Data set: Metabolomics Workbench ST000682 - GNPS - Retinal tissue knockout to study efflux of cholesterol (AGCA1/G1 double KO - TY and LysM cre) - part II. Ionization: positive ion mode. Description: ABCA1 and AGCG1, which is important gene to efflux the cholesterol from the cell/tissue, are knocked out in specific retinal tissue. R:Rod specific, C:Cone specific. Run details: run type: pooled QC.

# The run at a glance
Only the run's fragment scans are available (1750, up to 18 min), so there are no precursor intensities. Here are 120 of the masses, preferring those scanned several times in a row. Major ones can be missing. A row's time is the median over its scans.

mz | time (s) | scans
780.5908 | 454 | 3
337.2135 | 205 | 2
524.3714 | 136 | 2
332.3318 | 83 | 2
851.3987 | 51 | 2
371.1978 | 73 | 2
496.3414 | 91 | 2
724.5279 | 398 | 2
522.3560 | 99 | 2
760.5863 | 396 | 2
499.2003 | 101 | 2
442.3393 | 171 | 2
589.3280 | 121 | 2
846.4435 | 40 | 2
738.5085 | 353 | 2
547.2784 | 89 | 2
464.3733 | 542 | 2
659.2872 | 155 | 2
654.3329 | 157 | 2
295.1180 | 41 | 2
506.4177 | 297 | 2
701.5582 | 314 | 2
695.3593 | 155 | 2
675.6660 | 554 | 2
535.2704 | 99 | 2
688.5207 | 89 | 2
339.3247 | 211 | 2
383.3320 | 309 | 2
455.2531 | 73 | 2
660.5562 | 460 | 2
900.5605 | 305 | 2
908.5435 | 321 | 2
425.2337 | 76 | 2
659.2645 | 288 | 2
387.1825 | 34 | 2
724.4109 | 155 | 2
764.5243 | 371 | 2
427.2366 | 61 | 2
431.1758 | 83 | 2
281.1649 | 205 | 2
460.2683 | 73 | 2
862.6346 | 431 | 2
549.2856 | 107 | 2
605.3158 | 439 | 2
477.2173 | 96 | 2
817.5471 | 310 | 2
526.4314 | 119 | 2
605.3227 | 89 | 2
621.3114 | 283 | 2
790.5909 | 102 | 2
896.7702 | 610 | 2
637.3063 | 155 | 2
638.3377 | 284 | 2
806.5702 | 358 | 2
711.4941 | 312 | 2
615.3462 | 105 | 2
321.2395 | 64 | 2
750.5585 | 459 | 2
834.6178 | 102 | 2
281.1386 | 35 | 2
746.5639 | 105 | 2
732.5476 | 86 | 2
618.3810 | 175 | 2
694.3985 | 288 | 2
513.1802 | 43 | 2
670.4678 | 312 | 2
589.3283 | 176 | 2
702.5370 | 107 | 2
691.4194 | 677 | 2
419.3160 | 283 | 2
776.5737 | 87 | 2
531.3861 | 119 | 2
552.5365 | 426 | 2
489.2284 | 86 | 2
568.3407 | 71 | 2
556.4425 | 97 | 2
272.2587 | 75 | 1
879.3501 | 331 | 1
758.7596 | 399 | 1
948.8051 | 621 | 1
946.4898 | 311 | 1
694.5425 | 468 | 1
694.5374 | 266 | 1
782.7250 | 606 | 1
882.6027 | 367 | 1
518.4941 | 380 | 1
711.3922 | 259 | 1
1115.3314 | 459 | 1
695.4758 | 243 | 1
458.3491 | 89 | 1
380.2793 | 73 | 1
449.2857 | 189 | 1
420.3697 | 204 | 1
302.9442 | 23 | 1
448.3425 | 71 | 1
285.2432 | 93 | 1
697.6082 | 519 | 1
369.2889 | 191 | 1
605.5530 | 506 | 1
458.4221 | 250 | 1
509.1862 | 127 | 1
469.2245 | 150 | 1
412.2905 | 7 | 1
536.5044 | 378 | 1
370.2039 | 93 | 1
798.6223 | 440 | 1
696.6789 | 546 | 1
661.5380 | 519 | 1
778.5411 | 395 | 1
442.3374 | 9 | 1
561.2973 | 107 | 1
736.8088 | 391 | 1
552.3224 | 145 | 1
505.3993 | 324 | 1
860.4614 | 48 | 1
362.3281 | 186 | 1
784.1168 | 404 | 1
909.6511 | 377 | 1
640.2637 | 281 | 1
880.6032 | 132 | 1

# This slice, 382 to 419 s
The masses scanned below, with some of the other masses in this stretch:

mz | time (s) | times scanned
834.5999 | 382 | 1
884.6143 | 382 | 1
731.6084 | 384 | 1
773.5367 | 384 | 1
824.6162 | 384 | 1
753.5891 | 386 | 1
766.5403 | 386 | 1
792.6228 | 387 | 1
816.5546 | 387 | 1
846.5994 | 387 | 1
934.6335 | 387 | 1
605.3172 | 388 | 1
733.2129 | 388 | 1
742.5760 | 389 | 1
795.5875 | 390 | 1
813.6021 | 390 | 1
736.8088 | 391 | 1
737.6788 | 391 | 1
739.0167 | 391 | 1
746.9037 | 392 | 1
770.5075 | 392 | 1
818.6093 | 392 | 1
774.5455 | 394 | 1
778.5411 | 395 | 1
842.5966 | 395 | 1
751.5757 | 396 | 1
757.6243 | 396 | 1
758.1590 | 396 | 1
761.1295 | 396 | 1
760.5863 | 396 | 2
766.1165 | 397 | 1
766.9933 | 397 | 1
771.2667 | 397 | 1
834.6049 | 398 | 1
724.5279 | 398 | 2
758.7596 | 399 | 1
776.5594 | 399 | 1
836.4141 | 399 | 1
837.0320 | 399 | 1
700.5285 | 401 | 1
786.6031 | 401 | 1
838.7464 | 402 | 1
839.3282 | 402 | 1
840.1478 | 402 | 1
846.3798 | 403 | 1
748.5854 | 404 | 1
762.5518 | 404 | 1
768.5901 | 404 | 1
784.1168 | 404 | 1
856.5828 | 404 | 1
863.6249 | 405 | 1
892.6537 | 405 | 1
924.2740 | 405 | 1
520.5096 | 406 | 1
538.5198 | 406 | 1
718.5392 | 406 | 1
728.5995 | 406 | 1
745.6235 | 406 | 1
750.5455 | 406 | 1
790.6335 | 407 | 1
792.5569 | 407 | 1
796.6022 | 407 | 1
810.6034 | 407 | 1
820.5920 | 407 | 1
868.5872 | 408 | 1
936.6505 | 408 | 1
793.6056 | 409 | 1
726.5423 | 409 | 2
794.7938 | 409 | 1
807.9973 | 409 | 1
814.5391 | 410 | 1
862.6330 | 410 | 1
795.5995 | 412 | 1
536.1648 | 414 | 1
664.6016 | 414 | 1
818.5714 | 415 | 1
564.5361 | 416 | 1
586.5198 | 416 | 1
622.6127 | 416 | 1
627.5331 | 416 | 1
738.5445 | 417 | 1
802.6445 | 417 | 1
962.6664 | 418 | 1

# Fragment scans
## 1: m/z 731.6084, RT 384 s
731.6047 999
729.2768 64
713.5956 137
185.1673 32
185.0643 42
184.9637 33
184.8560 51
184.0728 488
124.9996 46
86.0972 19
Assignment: Fragments are those of a sphingomyelin. Mass fits SM 36:1;O2, C41H83N2O6P, as [M+H]+. Sum composition; the individual chains are not resolved.
Peaks:
  124.9996: C2H6O4P+
  184.0728: C5H15NO4P+
  713.5956: C41H82N2O5P+
  731.6047: precursor

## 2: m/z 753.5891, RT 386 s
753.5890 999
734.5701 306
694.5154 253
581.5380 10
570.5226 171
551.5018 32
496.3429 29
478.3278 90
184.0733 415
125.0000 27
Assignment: Comes out with scan 1, and together they fit one molecule, C41H83N2O6P, as [M+H]+ there and [M+Na]+ here. So this ion is probably C41H83N2NaO6P+.
Peaks:
  694.5154: C38H74NNaO6P+
  753.5890: precursor

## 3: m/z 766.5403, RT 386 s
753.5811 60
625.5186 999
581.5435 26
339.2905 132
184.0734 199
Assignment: Ion formula C43H77NO8P+; adduct and structure open. (p = 1.00). Likely class: Glycerophospholipids.
Peaks:
  184.0734: C5H15NO4P+
  339.2905: C21H39O3+
  625.5186: C41H69O4+

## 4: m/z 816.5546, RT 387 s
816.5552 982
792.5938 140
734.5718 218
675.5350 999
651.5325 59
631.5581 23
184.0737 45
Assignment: Level 3: PE 42:8 | C47H78NO8P | [M+H]+.
Peaks:
  675.5350: C45H71O4+
  734.5718: C47H76NO5+
  816.5552: precursor

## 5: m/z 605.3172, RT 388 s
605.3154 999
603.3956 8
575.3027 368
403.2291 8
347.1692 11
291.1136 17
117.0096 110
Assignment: Neutral losses: CH2O to 575.3027. Formula candidates: C33H51O6P2+ 0.25.

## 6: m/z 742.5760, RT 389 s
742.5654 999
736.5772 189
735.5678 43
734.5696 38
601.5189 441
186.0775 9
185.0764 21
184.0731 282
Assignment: [M+H]+ of PC O-34:3, C42H80NO7P (rule-based lipid annotation).
Peaks:
  184.0731: C5H15NO4P+
  601.5189: C39H69O4+
  742.5654: precursor

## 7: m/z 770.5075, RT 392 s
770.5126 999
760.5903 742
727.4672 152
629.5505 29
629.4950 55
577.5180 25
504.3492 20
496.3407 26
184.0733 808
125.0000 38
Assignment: Best ion formula, uncertain: C45H73NO7P+. A better scan would help confirm this. (p = 0.70).
Peaks:
  125.0000: C2H6O4P+
  184.0733: C5H15NO4P+
  629.4950: C43H65O3+
  727.4672: C43H68O7P+
  770.5126: precursor

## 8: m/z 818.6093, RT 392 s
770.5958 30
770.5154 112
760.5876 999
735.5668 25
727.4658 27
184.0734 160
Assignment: Best ion formula, uncertain: C48H85NO7P+. A better scan would help confirm this. Much of the strong signal is not assigned to this ion.

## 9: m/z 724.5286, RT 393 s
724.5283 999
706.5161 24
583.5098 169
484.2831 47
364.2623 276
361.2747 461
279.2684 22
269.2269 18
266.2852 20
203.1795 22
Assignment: Ion formula C41H75NO7P+; adduct and structure open. (p = 1.00). Likely class: Glycerophospholipids.
Peaks:
  203.1795: C15H23+
  266.2852: C18H36N+
  279.2684: C19H35O+
  361.2747: C23H37O3+
  484.2831: C25H43NO6P+
  583.5098: C39H67O3+
  706.5161: C41H73NO6P+
  724.5283: precursor

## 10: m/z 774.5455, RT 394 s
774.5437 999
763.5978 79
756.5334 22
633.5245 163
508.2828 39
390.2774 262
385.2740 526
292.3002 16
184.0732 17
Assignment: Ion formula C45H77NO7P+; adduct and structure open. (p = 1.00). Likely class: Glycerophospholipids.
Peaks:
  385.2740: C25H37O3+
  508.2828: C27H43NO6P+
  633.5245: C43H69O3+
  756.5334: C45H75NO6P+
  774.5437: precursor

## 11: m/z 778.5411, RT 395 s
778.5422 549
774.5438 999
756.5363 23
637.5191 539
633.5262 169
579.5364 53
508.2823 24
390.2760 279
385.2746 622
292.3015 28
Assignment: PE 39:6, C44H76NO8P, [M+H]+; phosphatidylethanolamine by its class-specific fragments.
Peaks:
  385.2746: C25H37O3+
  390.2760: C20H41NO4P+
  637.5191: C42H69O4+
  778.5422: precursor

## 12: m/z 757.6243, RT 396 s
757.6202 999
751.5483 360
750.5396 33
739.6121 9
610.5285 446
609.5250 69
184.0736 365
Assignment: SM 38:2;O2, C43H85N2O6P, [M+H]+; sphingomyelin by its class-specific fragments.
Peaks:
  184.0736: C5H15NO4P+
  610.5285: C37H73NO3P+
  757.6202: precursor

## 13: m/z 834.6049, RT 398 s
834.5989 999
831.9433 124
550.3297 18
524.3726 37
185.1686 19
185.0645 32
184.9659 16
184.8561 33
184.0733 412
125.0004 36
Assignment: Level 3: PC 40:6 | C48H84NO8P | [M+H]+.
Peaks:
  125.0004: C2H6O4P+
  184.0733: C5H15NO4P+
  550.3297: C30H49NO6P+
  834.5989: precursor

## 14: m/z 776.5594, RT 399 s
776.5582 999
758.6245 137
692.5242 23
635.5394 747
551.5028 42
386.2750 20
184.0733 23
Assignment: Ion formula C45H79NO7P+; adduct and structure open. (p = 0.99). Likely class: Glycerophospholipids.
Peaks:
  551.5028: C35H67O4+
  635.5394: C43H71O3+
  776.5582: precursor

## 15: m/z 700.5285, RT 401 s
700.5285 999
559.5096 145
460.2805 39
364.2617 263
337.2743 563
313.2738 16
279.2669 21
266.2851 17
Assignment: A weak lead: PE O-34:3, C39H74NO7P, [M+H]+. (p = 0.58).
Peaks:
  337.2743: C21H37O3+
  460.2805: C23H43NO6P+
  559.5096: C37H67O3+
  700.5285: precursor

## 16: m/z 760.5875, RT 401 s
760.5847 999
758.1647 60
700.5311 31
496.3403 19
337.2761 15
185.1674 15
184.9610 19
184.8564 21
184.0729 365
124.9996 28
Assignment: PC 34:1, C42H82NO8P, [M+H]+; phosphatidylcholine by its class-specific fragments.
Peaks:
  124.9996: C2H6O4P+
  184.0729: C5H15NO4P+
  496.3403: C24H51NO7P+
  700.5311: C39H75NO7P+
  760.5847: precursor

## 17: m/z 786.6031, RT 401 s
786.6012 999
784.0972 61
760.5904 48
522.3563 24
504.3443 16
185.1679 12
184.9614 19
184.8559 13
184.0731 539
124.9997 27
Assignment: phosphatidylcholine; PC 36:2; C44H84NO8P; [M+H]+.
Peaks:
  124.9997: C2H6O4P+
  184.0731: C5H15NO4P+
  522.3563: C26H53NO7P+
  786.6012: precursor

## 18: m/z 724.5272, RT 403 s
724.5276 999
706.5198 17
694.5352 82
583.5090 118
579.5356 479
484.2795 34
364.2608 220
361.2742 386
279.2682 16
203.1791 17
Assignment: Ion formula C41H75NO7P+; adduct and structure open. (p = 1.00). Likely class: Glycerophospholipids.
Peaks:
  361.2742: C23H37O3+
  484.2795: C25H43NO6P+
  579.5356: C37H71O4+
  583.5090: C39H67O3+
  724.5276: precursor

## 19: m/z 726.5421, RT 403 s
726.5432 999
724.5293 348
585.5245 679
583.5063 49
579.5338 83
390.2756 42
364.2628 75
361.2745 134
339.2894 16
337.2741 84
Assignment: Likely formula C41H76NO7P ([M+H]+, ion C41H77NO7P+). (p = 0.93). Likely class: Glycerophospholipids.
Peaks:
  337.2741: C21H37O3+
  361.2745: C23H37O3+
  390.2756: C20H41NO4P+
  579.5338: C37H71O4+
  583.5063: C39H67O3+
  585.5245: C39H69O3+
  726.5432: precursor

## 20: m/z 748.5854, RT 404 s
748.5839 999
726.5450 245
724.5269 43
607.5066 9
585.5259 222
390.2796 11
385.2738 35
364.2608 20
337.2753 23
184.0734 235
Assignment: PC 33:0, C41H82NO8P, [M+H]+; phosphatidylcholine by its class-specific fragments.
Peaks:
  184.0734: C5H15NO4P+
  385.2738: C25H37O3+
  390.2796: C27H36NO+
  585.5259: C39H69O3+
  748.5839: precursor

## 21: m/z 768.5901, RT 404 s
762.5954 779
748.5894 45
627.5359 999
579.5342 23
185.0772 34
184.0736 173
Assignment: Best ion formula, uncertain: C44H83NO7P+. (p = 0.82). Likely class: Glycerophospholipids.
Peaks:
  184.0736: C5H15NO4P+
  627.5359: C41H71O4+

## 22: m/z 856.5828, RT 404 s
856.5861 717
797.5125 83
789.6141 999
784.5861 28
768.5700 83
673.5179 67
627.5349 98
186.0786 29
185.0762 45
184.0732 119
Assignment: Best ion formula, uncertain: C48H84NNaO8P+.

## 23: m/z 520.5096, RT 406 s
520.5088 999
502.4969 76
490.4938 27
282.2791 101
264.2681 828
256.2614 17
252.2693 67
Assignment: Ion formula C34H66NO2+; adduct and structure open. (p = 1.00). Likely class: Sphingolipids.
Peaks:
  252.2693: C17H34N+
  264.2681: C18H34N+
  282.2791: C18H36NO+
  502.4969: C34H64NO+
  520.5088: precursor

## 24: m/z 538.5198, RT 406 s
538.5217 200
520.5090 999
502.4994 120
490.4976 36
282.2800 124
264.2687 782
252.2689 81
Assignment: Level 3: Cer 18:1;O2/16:0 | C34H67NO3 | [M+H]+.
Peaks:
  252.2689: C17H34N+
  264.2687: C18H34N+
  282.2800: C18H36NO+
  502.4994: C34H64NO+
  520.5090: C34H66NO2+
  538.5217: precursor

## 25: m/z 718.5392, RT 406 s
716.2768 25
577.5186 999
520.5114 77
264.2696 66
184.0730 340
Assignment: Best ion formula, uncertain: C39H77NO8P+. (p = 0.81). Likely class: Glycerophospholipids.
Peaks:
  184.0730: C5H15NO4P+
  264.2696: C18H34N+
  577.5186: C37H69O4+

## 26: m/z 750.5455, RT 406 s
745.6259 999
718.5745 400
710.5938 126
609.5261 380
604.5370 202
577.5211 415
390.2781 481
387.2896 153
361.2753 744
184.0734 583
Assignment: Ion formula C43H77NO7P+; adduct and structure open. (p = 1.00). Likely class: Glycerophospholipids.
Peaks:
  184.0734: C5H15NO4P+
  387.2896: C25H39O3+
  609.5261: C41H69O3+

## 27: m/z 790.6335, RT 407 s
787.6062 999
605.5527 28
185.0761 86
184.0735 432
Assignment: Ion formula C44H89NO8P+; adduct and structure open.

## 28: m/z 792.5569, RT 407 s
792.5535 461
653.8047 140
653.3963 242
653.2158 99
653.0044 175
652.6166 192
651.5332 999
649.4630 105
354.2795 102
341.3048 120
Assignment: phosphatidylethanolamine; PE 40:6; C45H78NO8P; [M+H]+.
Peaks:
  341.3048: C21H41O3+
  354.2795: C24H36NO+
  651.5332: C43H71O4+
  792.5535: precursor

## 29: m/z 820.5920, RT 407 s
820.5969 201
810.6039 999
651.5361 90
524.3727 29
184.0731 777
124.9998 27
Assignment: Best ion formula, uncertain: C47H83NO8P+. Much of the strong signal is not assigned to this ion.

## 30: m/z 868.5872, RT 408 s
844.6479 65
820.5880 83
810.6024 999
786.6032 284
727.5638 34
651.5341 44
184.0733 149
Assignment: Best ion formula, uncertain: C51H83NO8P+.

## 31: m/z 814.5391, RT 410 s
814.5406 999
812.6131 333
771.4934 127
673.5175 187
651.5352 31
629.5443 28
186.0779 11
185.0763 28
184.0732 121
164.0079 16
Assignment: Elutes with scan 28, and the two masses fit one molecule, C45H78NO8P, as [M+H]+ there and [M+Na]+ here. The ion is then C45H78NNaO8P+.
Peaks:
  164.0079: C2H8NNaO4P+
  771.4934: C43H73NaO8P+
  814.5406: precursor

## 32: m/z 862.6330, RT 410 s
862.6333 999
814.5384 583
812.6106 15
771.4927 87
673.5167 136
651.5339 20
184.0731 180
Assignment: Best ion formula, uncertain: C50H89NO8P+.

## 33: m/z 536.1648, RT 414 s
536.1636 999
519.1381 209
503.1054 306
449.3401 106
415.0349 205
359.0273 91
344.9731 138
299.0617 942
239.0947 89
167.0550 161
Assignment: Likely siloxane background ion. (p = 0.95)

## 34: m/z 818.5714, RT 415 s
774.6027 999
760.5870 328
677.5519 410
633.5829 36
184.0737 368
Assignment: Ion formula C47H81NO8P+; adduct and structure open.

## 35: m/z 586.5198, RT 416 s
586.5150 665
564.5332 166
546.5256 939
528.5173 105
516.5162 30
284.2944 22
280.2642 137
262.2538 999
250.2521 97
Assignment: A weak lead: Cer 36:2;O2, C36H69NO3, [M+Na]+. (p = 0.54).
Peaks:
  250.2521: C17H32N+
  262.2538: C18H32N+
  280.2642: C18H34NO+
  546.5256: C36H68NO2+
  586.5150: precursor

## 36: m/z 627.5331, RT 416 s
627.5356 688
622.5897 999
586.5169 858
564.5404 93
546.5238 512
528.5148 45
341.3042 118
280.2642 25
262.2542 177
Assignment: Likely inorganic or metal-containing ion. (p = 0.80)

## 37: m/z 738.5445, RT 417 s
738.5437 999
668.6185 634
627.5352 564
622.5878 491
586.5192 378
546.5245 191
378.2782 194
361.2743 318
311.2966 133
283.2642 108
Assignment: Ion formula C42H77NO7P+; adduct and structure open. (p = 0.92). Likely class: Glycerophospholipids.
Peaks:
  283.2642: C18H35O2+
  361.2743: C23H37O3+
  546.5245: C36H68NO2+
  586.5192: C38H68NO3+
  627.5352: C41H71O4+
  738.5437: precursor

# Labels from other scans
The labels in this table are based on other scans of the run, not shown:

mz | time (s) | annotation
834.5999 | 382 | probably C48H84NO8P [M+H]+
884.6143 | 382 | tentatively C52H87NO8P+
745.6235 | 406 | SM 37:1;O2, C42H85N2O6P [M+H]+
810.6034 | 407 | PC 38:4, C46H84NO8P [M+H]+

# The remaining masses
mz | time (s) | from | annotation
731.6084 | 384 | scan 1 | SM 36:1;O2, C41H83N2O6P [M+H]+
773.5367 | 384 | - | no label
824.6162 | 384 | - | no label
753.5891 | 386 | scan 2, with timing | probably [M+Na]+ of the molecule that gives 731.6084 (SM 36:1;O2)
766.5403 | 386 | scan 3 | C43H77NO8P+
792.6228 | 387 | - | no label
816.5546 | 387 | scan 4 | PE 42:8, C47H78NO8P [M+H]+
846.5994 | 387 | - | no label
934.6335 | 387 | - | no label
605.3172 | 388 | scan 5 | no label
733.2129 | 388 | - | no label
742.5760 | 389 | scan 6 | PC O-34:3, C42H80NO7P [M+H]+
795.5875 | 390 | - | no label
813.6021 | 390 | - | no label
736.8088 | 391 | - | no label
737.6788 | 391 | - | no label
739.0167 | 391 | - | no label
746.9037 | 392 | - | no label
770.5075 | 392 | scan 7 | tentatively C45H73NO7P+
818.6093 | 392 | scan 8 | tentatively C48H85NO7P+ (the spectrum may be mixed)
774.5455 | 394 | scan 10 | C45H77NO7P+
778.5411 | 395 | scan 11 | PE 39:6, C44H76NO8P [M+H]+
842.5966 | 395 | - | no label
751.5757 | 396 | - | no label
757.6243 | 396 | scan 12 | SM 38:2;O2, C43H85N2O6P [M+H]+
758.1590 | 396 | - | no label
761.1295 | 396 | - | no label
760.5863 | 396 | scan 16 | PC 34:1, C42H82NO8P [M+H]+
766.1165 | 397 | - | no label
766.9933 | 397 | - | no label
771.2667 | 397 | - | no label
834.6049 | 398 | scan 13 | PC 40:6, C48H84NO8P [M+H]+
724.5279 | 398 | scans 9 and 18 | C41H75NO7P+
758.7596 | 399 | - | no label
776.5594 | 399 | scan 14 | C45H79NO7P+
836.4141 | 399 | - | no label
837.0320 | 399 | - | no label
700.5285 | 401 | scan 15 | tentatively PE O-34:3, C39H74NO7P [M+H]+
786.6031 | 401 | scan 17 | PC 36:2, C44H84NO8P [M+H]+
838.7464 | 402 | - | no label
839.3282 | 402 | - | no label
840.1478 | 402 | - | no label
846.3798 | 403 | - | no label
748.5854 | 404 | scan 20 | PC 33:0, C41H82NO8P [M+H]+
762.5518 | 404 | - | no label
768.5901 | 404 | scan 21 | tentatively C44H83NO7P+
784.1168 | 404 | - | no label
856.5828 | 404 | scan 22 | tentatively C48H84NNaO8P+
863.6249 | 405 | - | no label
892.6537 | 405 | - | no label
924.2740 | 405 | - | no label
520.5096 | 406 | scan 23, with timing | probably [M+H-H2O]+ of the molecule that gives 538.5198 (Cer 18:1;O2/16:0)
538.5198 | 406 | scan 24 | Cer 18:1;O2/16:0, C34H67NO3 [M+H]+
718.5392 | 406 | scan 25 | tentatively C39H77NO8P+
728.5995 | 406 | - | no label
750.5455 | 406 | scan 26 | C43H77NO7P+
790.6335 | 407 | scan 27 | probably C44H89NO8P+
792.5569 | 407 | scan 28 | PE 40:6, C45H78NO8P [M+H]+
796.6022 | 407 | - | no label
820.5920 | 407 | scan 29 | tentatively C47H83NO8P+ (the spectrum may be mixed)
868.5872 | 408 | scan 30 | tentatively C51H83NO8P+
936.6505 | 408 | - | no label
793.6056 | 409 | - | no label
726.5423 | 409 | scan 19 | probably C41H76NO7P [M+H]+
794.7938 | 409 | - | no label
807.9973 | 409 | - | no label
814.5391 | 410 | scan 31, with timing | probably [M+Na]+ of the molecule that gives 792.5569 (PE 40:6)
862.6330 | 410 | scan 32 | tentatively C50H89NO8P+
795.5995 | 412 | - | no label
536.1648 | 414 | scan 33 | probably a siloxane background ion
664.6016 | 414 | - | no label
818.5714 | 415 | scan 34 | probably C47H81NO8P+
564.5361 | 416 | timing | probably [M+H]+ of the molecule that gives 586.5198 (tentatively Cer 36:2;O2)
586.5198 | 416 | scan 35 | tentatively Cer 36:2;O2, C36H69NO3 [M+Na]+
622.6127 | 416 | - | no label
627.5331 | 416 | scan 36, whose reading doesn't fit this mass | no label
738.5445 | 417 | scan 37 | C42H77NO7P+
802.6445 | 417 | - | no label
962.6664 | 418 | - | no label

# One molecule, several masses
- At 384 s, 2 masses probably come from one molecule, SM 36:1;O2 (C41H83N2O6P): 731.6084 [M+H]+ and 753.5891 [M+Na]+.
- At 406 s, 2 masses probably come from one molecule, Cer 18:1;O2/16:0 (C34H67NO3): 538.5198 [M+H]+ and 520.5096 [M+H-H2O]+.
- At 407 s, 2 masses probably come from one molecule, PE 40:6 (C45H78NO8P): 792.5569 [M+H]+ and 814.5391 [M+Na]+.
- At 416 s, 2 masses probably come from one molecule, tentatively Cer 36:2;O2 (C36H69NO3): 586.5198 [M+Na]+ and 564.5361 [M+H]+.